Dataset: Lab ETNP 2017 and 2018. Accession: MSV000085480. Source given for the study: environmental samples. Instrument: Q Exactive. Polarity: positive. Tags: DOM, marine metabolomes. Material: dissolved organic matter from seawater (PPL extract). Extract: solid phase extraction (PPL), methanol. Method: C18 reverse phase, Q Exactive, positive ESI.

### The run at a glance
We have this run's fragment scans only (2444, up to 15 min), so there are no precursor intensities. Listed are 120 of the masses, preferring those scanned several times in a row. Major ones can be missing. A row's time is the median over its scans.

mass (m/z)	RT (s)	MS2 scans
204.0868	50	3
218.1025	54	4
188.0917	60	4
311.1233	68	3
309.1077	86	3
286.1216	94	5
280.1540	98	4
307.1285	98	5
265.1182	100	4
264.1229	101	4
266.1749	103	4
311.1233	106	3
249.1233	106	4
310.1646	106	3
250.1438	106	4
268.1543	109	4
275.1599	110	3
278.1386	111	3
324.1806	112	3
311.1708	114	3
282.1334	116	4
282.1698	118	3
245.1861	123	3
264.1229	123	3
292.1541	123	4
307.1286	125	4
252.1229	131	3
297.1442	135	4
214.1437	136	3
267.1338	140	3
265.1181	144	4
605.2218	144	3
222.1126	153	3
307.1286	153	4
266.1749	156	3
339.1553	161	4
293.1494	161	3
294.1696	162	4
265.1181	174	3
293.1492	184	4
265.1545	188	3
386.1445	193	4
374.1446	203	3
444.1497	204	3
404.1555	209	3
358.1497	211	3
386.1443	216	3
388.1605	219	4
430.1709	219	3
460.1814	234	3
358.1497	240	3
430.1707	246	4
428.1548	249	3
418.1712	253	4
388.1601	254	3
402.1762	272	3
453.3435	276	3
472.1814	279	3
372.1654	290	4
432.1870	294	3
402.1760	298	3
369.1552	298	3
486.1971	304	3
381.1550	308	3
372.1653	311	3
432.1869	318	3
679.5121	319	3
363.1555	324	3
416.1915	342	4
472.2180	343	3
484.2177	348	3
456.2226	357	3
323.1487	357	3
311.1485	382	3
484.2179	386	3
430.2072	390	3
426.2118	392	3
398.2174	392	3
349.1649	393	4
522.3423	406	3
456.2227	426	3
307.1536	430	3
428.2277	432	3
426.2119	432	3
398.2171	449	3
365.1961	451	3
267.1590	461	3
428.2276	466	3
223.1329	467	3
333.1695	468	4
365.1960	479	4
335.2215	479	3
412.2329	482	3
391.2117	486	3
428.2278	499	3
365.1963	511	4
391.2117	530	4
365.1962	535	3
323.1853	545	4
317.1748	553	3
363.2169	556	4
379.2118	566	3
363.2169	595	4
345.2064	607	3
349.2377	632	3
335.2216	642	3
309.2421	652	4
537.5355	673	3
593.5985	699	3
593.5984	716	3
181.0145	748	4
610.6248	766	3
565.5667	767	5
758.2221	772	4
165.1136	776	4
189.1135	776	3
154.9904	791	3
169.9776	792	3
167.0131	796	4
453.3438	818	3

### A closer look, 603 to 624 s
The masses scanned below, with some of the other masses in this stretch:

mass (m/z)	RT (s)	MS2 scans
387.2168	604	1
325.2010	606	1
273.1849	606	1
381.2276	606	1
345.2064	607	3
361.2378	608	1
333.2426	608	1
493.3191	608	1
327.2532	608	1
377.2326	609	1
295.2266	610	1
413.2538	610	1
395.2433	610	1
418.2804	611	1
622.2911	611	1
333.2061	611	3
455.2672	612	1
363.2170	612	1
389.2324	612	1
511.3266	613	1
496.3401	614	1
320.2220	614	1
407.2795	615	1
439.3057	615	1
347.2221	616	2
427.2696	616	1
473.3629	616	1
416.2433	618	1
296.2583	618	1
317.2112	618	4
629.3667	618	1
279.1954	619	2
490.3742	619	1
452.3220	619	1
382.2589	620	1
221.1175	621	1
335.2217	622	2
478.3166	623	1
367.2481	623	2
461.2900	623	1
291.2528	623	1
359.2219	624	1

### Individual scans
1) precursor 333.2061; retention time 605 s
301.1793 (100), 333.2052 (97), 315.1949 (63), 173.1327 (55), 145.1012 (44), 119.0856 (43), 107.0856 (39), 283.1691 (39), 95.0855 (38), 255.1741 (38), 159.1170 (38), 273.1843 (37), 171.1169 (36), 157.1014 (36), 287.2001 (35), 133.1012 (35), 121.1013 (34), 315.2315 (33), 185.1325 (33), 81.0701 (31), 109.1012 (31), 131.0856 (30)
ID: The ion is C20H29O4+.
Assigned peaks: 81.0701 = C6H9+ | 95.0855 = C7H11+ | 107.0856 = C8H11+ | 109.1012 = C8H13+ | 119.0856 = C9H11+ | 121.1013 = C9H13+ | 131.0856 = C10H11+ | 159.1170 = C12H15+ | 171.1169 = C13H15+ | 173.1327 = C13H17+ | 185.1325 = C14H17+ | 255.1741 = C18H23O+ (loss of C2H6O3) | 273.1843 = C18H25O2+ (loss of C2H4O2) | 283.1691 = C19H23O2+ | 287.2001 = C19H27O2+ (loss of CH2O2) | 301.1793 = C19H25O3+ (loss of CH4O) | 315.1949 = C20H27O3+ (loss of H2O) | 333.2052 = precursor

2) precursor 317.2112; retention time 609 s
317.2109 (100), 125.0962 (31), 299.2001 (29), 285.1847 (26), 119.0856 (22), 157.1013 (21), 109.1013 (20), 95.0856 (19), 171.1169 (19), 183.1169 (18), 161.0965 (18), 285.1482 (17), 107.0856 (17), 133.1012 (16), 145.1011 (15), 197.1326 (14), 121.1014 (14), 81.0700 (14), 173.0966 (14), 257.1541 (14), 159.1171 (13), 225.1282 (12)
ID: The ion is C20H29O3+.
Assigned peaks: 81.0700 = C6H9+ | 95.0856 = C7H11+ | 107.0856 = C8H11+ | 109.1013 = C8H13+ | 119.0856 = C9H11+ | 121.1014 = C9H13+ | 125.0962 = C8H13O+ | 159.1171 = C12H15+ | 161.0965 = C11H13O+ | 171.1169 = C13H15+ | 173.0966 = C12H13O+ | 183.1169 = C14H15+ | 197.1326 = C15H17+ | 257.1541 = C17H21O2+ (loss of C3H8O) | 285.1847 = C19H25O2+ (loss of CH4O) | 299.2001 = C20H27O2+ (loss of H2O) | 317.2109 = precursor

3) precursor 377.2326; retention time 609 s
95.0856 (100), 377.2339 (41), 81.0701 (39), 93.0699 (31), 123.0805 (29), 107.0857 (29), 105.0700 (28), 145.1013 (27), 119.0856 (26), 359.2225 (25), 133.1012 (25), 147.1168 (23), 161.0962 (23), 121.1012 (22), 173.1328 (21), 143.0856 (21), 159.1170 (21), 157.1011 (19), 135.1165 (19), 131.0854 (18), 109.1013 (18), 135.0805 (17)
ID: The ion is C22H33O5+.
Assigned peaks: 81.0701 = C6H9+ | 93.0699 = C7H9+ | 95.0856 = C7H11+ | 105.0700 = C8H9+ | 107.0857 = C8H11+ | 109.1013 = C8H13+ | 119.0856 = C9H11+ | 121.1012 = C9H13+ | 123.0805 = C8H11O+ | 131.0854 = C10H11+ | 135.1165 = C10H15+ | 143.0856 = C11H11+ | 147.1168 = C11H15+ | 159.1170 = C12H15+ | 161.0962 = C11H13O+ | 173.1328 = C13H17+ | 359.2225 = C22H31O4+ (loss of H2O) | 377.2339 = precursor

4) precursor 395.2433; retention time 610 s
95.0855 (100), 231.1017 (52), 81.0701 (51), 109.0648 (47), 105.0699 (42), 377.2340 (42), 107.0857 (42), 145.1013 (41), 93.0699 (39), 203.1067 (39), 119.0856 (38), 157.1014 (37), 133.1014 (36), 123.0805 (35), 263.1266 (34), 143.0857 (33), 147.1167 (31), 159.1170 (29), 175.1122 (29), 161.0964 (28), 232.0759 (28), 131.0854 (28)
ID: The ion is C22H35O6+.
Assigned peaks: 81.0701 = C6H9+ | 93.0699 = C7H9+ | 95.0855 = C7H11+ | 105.0699 = C8H9+ | 107.0857 = C8H11+ | 109.0648 = C7H9O+ | 119.0856 = C9H11+ | 123.0805 = C8H11O+ | 131.0854 = C10H11+ | 143.0857 = C11H11+ | 147.1167 = C11H15+ | 159.1170 = C12H15+ | 161.0964 = C11H13O+ | 175.1122 = C12H15O+ | 203.1067 = C13H15O2+

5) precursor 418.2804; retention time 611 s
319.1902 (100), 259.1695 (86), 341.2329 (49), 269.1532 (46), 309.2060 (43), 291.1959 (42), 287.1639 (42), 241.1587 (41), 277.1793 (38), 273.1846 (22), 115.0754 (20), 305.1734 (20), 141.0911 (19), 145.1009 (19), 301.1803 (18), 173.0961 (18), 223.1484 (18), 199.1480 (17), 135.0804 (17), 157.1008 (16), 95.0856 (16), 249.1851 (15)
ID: Ion formula probably C21H40NO7+.
Assigned peaks: 95.0856 = C7H11+ | 115.0754 = C6H11O2+ | 141.0911 = C8H13O2+ | 173.0961 = C12H13O+ | 199.1480 = C15H19+ | 223.1484 = C17H19+ | 273.1846 = C18H25O2+ | 287.1639 = C18H23O3+ | 291.1959 = C18H27O3+ | 301.1803 = C19H25O3+ | 309.2060 = C18H29O4+ | 319.1902 = C19H27O4+ | 341.2329 = C19H33O5+ (loss of C2H7NO2)

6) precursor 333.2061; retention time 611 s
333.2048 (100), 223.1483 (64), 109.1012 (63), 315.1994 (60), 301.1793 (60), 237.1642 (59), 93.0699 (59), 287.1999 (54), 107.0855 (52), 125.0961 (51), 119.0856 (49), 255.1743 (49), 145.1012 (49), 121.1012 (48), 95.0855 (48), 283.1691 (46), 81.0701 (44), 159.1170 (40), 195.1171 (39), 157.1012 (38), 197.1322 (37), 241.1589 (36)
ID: The ion is C20H29O4+.
Assigned peaks: 81.0701 = C6H9+ | 93.0699 = C7H9+ | 95.0855 = C7H11+ | 107.0855 = C8H11+ | 109.1012 = C8H13+ | 119.0856 = C9H11+ | 121.1012 = C9H13+ | 125.0961 = C8H13O+ | 159.1170 = C12H15+ | 197.1322 = C15H17+ | 223.1483 = C17H19+ | 237.1642 = C18H21+ | 241.1589 = C17H21O+ (loss of C3H8O3) | 255.1743 = C18H23O+ (loss of C2H6O3) | 283.1691 = C19H23O2+ | 287.1999 = C19H27O2+ (loss of CH2O2) | 301.1793 = C19H25O3+ (loss of CH4O) | 333.2048 = precursor

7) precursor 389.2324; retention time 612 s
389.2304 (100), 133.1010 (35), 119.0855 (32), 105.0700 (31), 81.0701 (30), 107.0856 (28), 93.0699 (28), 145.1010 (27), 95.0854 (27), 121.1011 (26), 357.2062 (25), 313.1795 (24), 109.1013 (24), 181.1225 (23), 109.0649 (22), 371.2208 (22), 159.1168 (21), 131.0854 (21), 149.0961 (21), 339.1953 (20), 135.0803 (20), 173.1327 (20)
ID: The ion is C23H33O5+.
Assigned peaks: 81.0701 = C6H9+ | 93.0699 = C7H9+ | 95.0854 = C7H11+ | 105.0700 = C8H9+ | 107.0856 = C8H11+ | 109.0649 = C7H9O+ | 109.1013 = C8H13+ | 119.0855 = C9H11+ | 121.1011 = C9H13+ | 131.0854 = C10H11+ | 149.0961 = C10H13O+ | 159.1168 = C12H15+ | 173.1327 = C13H17+ | 181.1225 = C11H17O2+ | 313.1795 = C20H25O3+ (loss of C3H8O2) | 339.1953 = C22H27O3+ | 357.2062 = C22H29O4+ (loss of CH4O) | 371.2208 = C23H31O4+ (loss of H2O) | 389.2304 = precursor

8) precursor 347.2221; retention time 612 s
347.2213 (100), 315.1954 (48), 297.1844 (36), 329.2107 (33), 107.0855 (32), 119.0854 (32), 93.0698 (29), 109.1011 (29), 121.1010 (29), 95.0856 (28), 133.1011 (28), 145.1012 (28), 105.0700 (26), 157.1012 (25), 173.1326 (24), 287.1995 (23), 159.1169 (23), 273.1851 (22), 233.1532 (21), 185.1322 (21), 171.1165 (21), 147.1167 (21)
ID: The ion is C21H31O4+.
Assigned peaks: 93.0698 = C7H9+ | 95.0856 = C7H11+ | 105.0700 = C8H9+ | 107.0855 = C8H11+ | 109.1011 = C8H13+ | 119.0854 = C9H11+ | 121.1010 = C9H13+ | 147.1167 = C11H15+ | 159.1169 = C12H15+ | 171.1165 = C13H15+ | 173.1326 = C13H17+ | 185.1322 = C14H17+ | 233.1532 = C15H21O2+ | 273.1851 = C18H25O2+ (loss of C3H6O2) | 287.1995 = C19H27O2+ (loss of C2H4O2) | 297.1844 = C20H25O2+ | 315.1954 = C20H27O3+ (loss of CH4O) | 329.2107 = C21H29O3+ (loss of H2O) | 347.2213 = precursor

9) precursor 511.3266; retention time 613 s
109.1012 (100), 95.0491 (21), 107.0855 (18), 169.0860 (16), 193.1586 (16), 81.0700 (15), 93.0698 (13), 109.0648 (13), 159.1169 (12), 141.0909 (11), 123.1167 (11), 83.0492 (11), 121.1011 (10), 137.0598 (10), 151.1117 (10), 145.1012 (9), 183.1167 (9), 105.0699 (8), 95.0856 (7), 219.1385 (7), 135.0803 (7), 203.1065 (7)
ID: Ion C28H47O8+, likely [M+H]+ of C28H46O8; structure open.
Assigned peaks: 81.0700 = C6H9+ | 83.0492 = C5H7O+ | 93.0698 = C7H9+ | 95.0491 = C6H7O+ | 95.0856 = C7H11+ | 105.0699 = C8H9+ | 107.0855 = C8H11+ | 109.0648 = C7H9O+ | 109.1012 = C8H13+ | 121.1011 = C9H13+ | 123.1167 = C9H15+ | 137.0598 = C8H9O2+ | 141.0909 = C8H13O2+ | 151.1117 = C10H15O+ | 159.1169 = C12H15+ | 169.0860 = C9H13O3+ | 183.1167 = C14H15+ | 193.1586 = C13H21O+ | 203.1065 = C13H15O2+ | 219.1385 = C14H19O2+

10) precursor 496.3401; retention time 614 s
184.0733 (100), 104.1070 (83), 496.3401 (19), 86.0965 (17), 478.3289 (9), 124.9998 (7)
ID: [M+H]+ of LPC 16:0, C24H50NO7P (rule-based lipid annotation). The spectrum gives chain length, not branching or attachment site.
Assigned peaks: 86.0965 = C5H12N+ | 104.1070 = C5H14NO+ | 124.9998 = C2H6O4P+ | 184.0733 = C5H15NO4P+ | 478.3289 = C24H49NO6P+ (loss of H2O) | 496.3401 = precursor

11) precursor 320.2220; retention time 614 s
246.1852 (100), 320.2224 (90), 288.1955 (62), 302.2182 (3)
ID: The ion is C19H30NO3+.
Assigned peaks: 246.1852 = C16H24NO+ (loss of C3H6O2) | 288.1955 = C18H26NO2+ (loss of CH4O) | 320.2224 = precursor

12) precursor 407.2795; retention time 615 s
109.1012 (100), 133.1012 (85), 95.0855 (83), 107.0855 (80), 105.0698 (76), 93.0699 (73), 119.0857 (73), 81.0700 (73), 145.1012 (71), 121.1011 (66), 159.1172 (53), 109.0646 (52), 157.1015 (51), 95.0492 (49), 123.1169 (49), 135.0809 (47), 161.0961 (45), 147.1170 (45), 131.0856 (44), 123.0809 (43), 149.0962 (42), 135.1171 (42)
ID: Ion C24H39O5+, likely [M+H]+ of C24H38O5; structure open.
Assigned peaks: 81.0700 = C6H9+ | 93.0699 = C7H9+ | 95.0492 = C6H7O+ | 95.0855 = C7H11+ | 105.0698 = C8H9+ | 107.0855 = C8H11+ | 109.0646 = C7H9O+ | 109.1012 = C8H13+ | 119.0857 = C9H11+ | 121.1011 = C9H13+ | 123.0809 = C8H11O+ | 123.1169 = C9H15+ | 131.0856 = C10H11+ | 135.1171 = C10H15+ | 147.1170 = C11H15+ | 149.0962 = C10H13O+ | 159.1172 = C12H15+ | 161.0961 = C11H13O+
Candidates for C24H38O5 [M+H]+, with the chance of each: COC1OC(OC)C2=C1C1CC1C(C)CC(OC(C)=O)C2C(C)CCC=C(C)C: 0.19 | COC1OC(O)C2CC(C(C)CCC=C(C)C)C(OC(C)=O)CC(C)=CCC=C12: 0.03 | other: 0.78

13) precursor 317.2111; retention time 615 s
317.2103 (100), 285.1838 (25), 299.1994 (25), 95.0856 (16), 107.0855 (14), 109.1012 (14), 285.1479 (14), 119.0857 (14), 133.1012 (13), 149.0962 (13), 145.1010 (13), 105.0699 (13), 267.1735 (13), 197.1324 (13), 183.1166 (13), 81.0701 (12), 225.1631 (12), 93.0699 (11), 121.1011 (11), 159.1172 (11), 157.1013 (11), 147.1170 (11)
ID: The ion is C20H29O3+.
Assigned peaks: 81.0701 = C6H9+ | 93.0699 = C7H9+ | 95.0856 = C7H11+ | 105.0699 = C8H9+ | 107.0855 = C8H11+ | 109.1012 = C8H13+ | 119.0857 = C9H11+ | 121.1011 = C9H13+ | 147.1170 = C11H15+ | 149.0962 = C10H13O+ | 159.1172 = C12H15+ | 183.1166 = C14H15+ | 197.1324 = C15H17+ | 225.1631 = C17H21+ (loss of C3H8O3) | 267.1735 = C19H23O+ | 285.1838 = C19H25O2+ (loss of CH4O) | 299.1994 = C20H27O2+ (loss of H2O) | 317.2103 = precursor

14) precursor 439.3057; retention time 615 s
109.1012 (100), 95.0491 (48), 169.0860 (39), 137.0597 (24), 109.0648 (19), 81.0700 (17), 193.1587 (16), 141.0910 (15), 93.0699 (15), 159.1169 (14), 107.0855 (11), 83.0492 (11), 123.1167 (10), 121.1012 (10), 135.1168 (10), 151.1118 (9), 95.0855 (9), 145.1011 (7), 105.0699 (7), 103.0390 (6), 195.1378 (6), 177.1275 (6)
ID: The ion is C25H43O6+.
Assigned peaks: 81.0700 = C6H9+ | 83.0492 = C5H7O+ | 93.0699 = C7H9+ | 95.0491 = C6H7O+ | 95.0855 = C7H11+ | 103.0390 = C4H7O3+ | 105.0699 = C8H9+ | 107.0855 = C8H11+ | 109.0648 = C7H9O+ | 109.1012 = C8H13+ | 121.1012 = C9H13+ | 123.1167 = C9H15+ | 135.1168 = C10H15+ | 137.0597 = C8H9O2+ | 141.0910 = C8H13O2+ | 151.1118 = C10H15O+ | 159.1169 = C12H15+ | 169.0860 = C9H13O3+ | 177.1275 = C12H17O+ | 193.1587 = C13H21O+ | 195.1378 = C12H19O2+

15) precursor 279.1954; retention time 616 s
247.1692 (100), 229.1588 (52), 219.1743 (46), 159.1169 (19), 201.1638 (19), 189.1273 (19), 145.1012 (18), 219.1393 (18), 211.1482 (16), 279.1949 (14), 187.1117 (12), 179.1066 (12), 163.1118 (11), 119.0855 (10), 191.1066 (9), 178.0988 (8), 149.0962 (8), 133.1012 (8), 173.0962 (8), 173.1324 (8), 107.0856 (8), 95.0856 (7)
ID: The ion is C17H27O3+.
Assigned peaks: 95.0856 = C7H11+ | 107.0856 = C8H11+ | 119.0855 = C9H11+ | 149.0962 = C10H13O+ | 159.1169 = C12H15+ | 163.1118 = C11H15O+ | 173.1324 = C13H17+ | 179.1066 = C11H15O2+ | 189.1273 = C13H17O+ (loss of C4H10O2) | 191.1066 = C12H15O2+ (loss of C5H12O) | 201.1638 = C15H21+ (loss of C2H6O3) | 211.1482 = C16H19+ | 219.1743 = C15H23O+ (loss of C2H4O2) | 229.1588 = C16H21O+ | 247.1692 = C16H23O2+ (loss of CH4O) | 279.1949 = precursor

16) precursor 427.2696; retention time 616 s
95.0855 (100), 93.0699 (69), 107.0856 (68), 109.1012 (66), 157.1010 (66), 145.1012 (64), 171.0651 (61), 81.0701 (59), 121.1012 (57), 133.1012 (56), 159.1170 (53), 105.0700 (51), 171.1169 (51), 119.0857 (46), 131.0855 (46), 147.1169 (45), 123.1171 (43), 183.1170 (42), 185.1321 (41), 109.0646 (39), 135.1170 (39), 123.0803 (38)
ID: Ion formula probably C23H39O7+.
Assigned peaks: 81.0701 = C6H9+ | 93.0699 = C7H9+ | 95.0855 = C7H11+ | 105.0700 = C8H9+ | 107.0856 = C8H11+ | 109.0646 = C7H9O+ | 109.1012 = C8H13+ | 119.0857 = C9H11+ | 121.1012 = C9H13+ | 123.0803 = C8H11O+ | 123.1171 = C9H15+ | 131.0855 = C10H11+ | 135.1170 = C10H15+ | 147.1169 = C11H15+ | 159.1170 = C12H15+ | 171.0651 = C8H11O4+ | 171.1169 = C13H15+ | 183.1170 = C14H15+ | 185.1321 = C14H17+

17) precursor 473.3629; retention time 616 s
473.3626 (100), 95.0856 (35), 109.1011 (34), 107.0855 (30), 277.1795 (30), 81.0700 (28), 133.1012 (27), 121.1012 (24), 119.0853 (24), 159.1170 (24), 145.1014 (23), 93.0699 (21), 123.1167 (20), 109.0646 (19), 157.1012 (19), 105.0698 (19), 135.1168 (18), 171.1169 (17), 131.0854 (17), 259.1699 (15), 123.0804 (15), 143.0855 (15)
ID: The ion is C30H49O4+.
Assigned peaks: 81.0700 = C6H9+ | 93.0699 = C7H9+ | 95.0856 = C7H11+ | 105.0698 = C8H9+ | 107.0855 = C8H11+ | 109.0646 = C7H9O+ | 109.1011 = C8H13+ | 119.0853 = C9H11+ | 121.1012 = C9H13+ | 123.0804 = C8H11O+ | 123.1167 = C9H15+ | 131.0854 = C10H11+ | 135.1168 = C10H15+ | 143.0855 = C11H11+ | 159.1170 = C12H15+ | 171.1169 = C13H15+ | 259.1699 = C17H23O2+ | 277.1795 = C17H25O3+ | 473.3626 = precursor

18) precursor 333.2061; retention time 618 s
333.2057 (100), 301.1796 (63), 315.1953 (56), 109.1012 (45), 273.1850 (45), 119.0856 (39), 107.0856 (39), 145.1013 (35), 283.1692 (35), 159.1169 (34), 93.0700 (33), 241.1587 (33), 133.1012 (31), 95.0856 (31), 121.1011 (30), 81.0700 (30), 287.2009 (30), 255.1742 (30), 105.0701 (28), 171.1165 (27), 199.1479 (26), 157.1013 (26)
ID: The ion is C20H29O4+.
Assigned peaks: 81.0700 = C6H9+ | 93.0700 = C7H9+ | 95.0856 = C7H11+ | 105.0701 = C8H9+ | 107.0856 = C8H11+ | 109.1012 = C8H13+ | 119.0856 = C9H11+ | 121.1011 = C9H13+ | 159.1169 = C12H15+ | 171.1165 = C13H15+ | 199.1479 = C15H19+ | 241.1587 = C17H21O+ (loss of C3H8O3) | 255.1742 = C18H23O+ (loss of C2H6O3) | 273.1850 = C18H25O2+ (loss of C2H4O2) | 283.1692 = C19H23O2+ | 287.2009 = C19H27O2+ (loss of CH2O2) | 301.1796 = C19H25O3+ (loss of CH4O) | 315.1953 = C20H27O3+ (loss of H2O) | 333.2057 = precursor

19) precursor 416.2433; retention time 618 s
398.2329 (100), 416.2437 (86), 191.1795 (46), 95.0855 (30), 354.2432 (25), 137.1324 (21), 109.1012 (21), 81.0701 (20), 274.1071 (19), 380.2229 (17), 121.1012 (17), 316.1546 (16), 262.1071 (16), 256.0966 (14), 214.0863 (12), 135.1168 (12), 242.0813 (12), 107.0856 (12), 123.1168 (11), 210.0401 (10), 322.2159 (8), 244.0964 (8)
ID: The ion is C24H34NO5+.
Assigned peaks: 81.0701 = C6H9+ | 95.0855 = C7H11+ | 107.0856 = C8H11+ | 109.1012 = C8H13+ | 121.1012 = C9H13+ | 123.1168 = C9H15+ | 135.1168 = C10H15+ | 137.1324 = C10H17+ | 191.1795 = C14H23+ | 210.0401 = C9H8NO5+ | 214.0863 = C13H12NO2+ | 242.0813 = C14H12NO3+ | 244.0964 = C14H14NO3+ | 256.0966 = C15H14NO3+ | 262.1071 = C14H16NO4+ | 274.1071 = C15H16NO4+ | 316.1546 = C18H22NO4+ | 322.2159 = C22H28NO+ (loss of C2H6O4) | 354.2432 = C23H32NO2+ (loss of CH2O3) | 380.2229 = C24H30NO3+ (loss of 2 H2O) | 398.2329 = C24H32NO4+ (loss of H2O) | 416.2437 = precursor

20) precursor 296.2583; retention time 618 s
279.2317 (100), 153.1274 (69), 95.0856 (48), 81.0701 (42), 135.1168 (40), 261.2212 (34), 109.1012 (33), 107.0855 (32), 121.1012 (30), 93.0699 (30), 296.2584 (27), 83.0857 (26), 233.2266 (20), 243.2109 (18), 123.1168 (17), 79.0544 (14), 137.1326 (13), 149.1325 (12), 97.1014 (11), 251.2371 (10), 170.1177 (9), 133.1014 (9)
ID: The ion is C18H34NO2+.
Assigned peaks: 79.0544 = C6H7+ | 81.0701 = C6H9+ | 83.0857 = C6H11+ | 93.0699 = C7H9+ | 95.0856 = C7H11+ | 97.1014 = C7H13+ | 107.0855 = C8H11+ | 109.1012 = C8H13+ | 121.1012 = C9H13+ | 123.1168 = C9H15+ | 135.1168 = C10H15+ | 137.1326 = C10H17+ | 149.1325 = C11H17+ | 153.1274 = C10H17O+ | 170.1177 = C9H16NO2+ | 233.2266 = C17H29+ (loss of CH5NO2) | 243.2109 = C18H27+ (loss of 2 H2O + NH3) | 251.2371 = C17H31O+ (loss of CH3NO) | 261.2212 = C18H29O+ (loss of H2O + NH3) | 279.2317 = C18H31O2+ (loss of NH3) | 296.2584 = precursor

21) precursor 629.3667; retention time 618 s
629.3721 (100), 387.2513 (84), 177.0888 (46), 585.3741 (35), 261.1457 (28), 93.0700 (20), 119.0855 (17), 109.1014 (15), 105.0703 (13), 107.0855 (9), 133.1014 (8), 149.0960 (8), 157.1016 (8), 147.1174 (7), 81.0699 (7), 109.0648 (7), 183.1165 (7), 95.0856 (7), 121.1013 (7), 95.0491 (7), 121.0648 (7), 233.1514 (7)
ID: Candidate ion formulas, none certain: C34H54NaO9+, score 0.29. Small ions: 149.0960 C10H13O+, 147.1174 C11H15+, 121.1013 C9H13+, 121.0648 C8H9O+, 119.0855 C9H11+, 109.1014 C8H13+, 109.0648 C7H9O+, 107.0855 C8H11+, 105.0703 C8H9+, 95.0856 C7H11+, 95.0491 C6H7O+, 93.0700 C7H9+, 81.0699 C6H9+.

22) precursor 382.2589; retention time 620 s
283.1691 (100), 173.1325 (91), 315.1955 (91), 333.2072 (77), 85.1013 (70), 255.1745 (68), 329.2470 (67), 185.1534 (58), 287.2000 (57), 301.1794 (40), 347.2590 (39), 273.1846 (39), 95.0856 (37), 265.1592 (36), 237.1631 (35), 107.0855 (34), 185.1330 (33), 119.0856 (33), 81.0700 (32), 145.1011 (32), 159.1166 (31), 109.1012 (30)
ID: The ion is C21H36NO5+.
Assigned peaks: 81.0700 = C6H9+ | 85.1013 = C6H13+ | 95.0856 = C7H11+ | 107.0855 = C8H11+ | 109.1012 = C8H13+ | 119.0856 = C9H11+ | 159.1166 = C12H15+ | 173.1325 = C13H17+ | 185.1330 = C14H17+ | 185.1534 = C11H21O2+ | 237.1631 = C18H21+ | 255.1745 = C18H23O+ | 265.1592 = C19H21O+ | 273.1846 = C18H25O2+ | 283.1691 = C19H23O2+ | 287.2000 = C19H27O2+ | 301.1794 = C19H25O3+ | 315.1955 = C20H27O3+ | 333.2072 = C20H29O4+

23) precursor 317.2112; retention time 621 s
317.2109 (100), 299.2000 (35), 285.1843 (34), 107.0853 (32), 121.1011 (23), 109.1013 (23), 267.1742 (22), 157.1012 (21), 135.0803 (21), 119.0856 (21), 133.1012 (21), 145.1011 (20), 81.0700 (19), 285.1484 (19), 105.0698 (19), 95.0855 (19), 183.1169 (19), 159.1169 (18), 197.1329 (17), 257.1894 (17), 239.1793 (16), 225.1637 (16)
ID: The ion is C20H29O3+.
Assigned peaks: 81.0700 = C6H9+ | 95.0855 = C7H11+ | 105.0698 = C8H9+ | 107.0853 = C8H11+ | 109.1013 = C8H13+ | 119.0856 = C9H11+ | 121.1011 = C9H13+ | 159.1169 = C12H15+ | 183.1169 = C14H15+ | 197.1329 = C15H17+ | 225.1637 = C17H21+ (loss of C3H8O3) | 239.1793 = C18H23+ (loss of C2H6O3) | 257.1894 = C18H25O+ (loss of C2H4O2) | 267.1742 = C19H23O+ | 285.1843 = C19H25O2+ (loss of CH4O) | 299.2000 = C20H27O2+ (loss of H2O) | 317.2109 = precursor

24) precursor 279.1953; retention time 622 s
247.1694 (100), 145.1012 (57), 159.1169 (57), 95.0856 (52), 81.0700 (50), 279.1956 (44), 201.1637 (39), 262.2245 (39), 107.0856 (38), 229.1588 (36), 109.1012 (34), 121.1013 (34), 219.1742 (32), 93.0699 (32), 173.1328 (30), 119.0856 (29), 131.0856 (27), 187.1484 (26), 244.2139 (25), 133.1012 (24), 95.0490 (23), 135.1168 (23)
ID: The ion is C17H27O3+.
Assigned peaks: 81.0700 = C6H9+ | 93.0699 = C7H9+ | 95.0490 = C6H7O+ | 95.0856 = C7H11+ | 107.0856 = C8H11+ | 109.1012 = C8H13+ | 119.0856 = C9H11+ | 121.1013 = C9H13+ | 131.0856 = C10H11+ | 135.1168 = C10H15+ | 159.1169 = C12H15+ | 173.1328 = C13H17+ | 187.1484 = C14H19+ (loss of C3H8O3) | 201.1637 = C15H21+ (loss of C2H6O3) | 219.1742 = C15H23O+ (loss of C2H4O2) | 229.1588 = C16H21O+ | 247.1694 = C16H23O2+ (loss of CH4O) | 279.1956 = precursor

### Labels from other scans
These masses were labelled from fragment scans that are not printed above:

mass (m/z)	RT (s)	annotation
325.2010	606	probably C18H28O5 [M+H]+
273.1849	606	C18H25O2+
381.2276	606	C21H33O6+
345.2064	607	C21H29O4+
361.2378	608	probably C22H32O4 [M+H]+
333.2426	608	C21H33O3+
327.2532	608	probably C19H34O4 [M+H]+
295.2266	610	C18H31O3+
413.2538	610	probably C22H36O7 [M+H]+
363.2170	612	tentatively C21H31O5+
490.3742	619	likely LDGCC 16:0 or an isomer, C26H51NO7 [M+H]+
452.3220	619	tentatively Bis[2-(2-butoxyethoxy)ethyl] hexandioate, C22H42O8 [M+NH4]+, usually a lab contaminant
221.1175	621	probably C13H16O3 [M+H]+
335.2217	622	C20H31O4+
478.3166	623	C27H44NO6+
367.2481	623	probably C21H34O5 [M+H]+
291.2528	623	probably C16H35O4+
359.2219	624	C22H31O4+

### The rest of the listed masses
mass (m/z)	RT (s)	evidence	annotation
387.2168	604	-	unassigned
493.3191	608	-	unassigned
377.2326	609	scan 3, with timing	probably [M+H-2H2O]+ of the molecule that gives 413.2538 (C22H36O7)
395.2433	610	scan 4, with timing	probably [M+H-H2O]+ of the molecule that gives 413.2538 (C22H36O7)
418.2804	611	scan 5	tentatively C21H40NO7+
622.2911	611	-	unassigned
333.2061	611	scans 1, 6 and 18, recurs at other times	C20H29O4+ (perhaps background, or a peak's tail)
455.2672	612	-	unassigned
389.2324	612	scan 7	C23H33O5+
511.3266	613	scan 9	probably C28H46O8 [M+H]+
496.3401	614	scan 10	LPC 16:0, C24H50NO7P [M+H]+
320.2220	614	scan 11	C19H30NO3+
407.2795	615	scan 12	probably C24H38O5 [M+H]+
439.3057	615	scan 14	C25H43O6+
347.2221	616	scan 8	C21H31O4+
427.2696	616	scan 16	tentatively C23H39O7+
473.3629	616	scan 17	C30H49O4+
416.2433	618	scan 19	C24H34NO5+
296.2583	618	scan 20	C18H34NO2+
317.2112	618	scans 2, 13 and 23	C20H29O3+
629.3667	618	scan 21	unassigned
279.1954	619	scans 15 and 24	C17H27O3+
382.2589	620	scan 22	C21H36NO5+
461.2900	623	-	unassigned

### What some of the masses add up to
- At 610 s, 3 masses probably come from one molecule, C22H36O7: 413.2538 [M+H]+, 395.2433 [M+H-H2O]+ and 377.2326 [M+H-2H2O]+.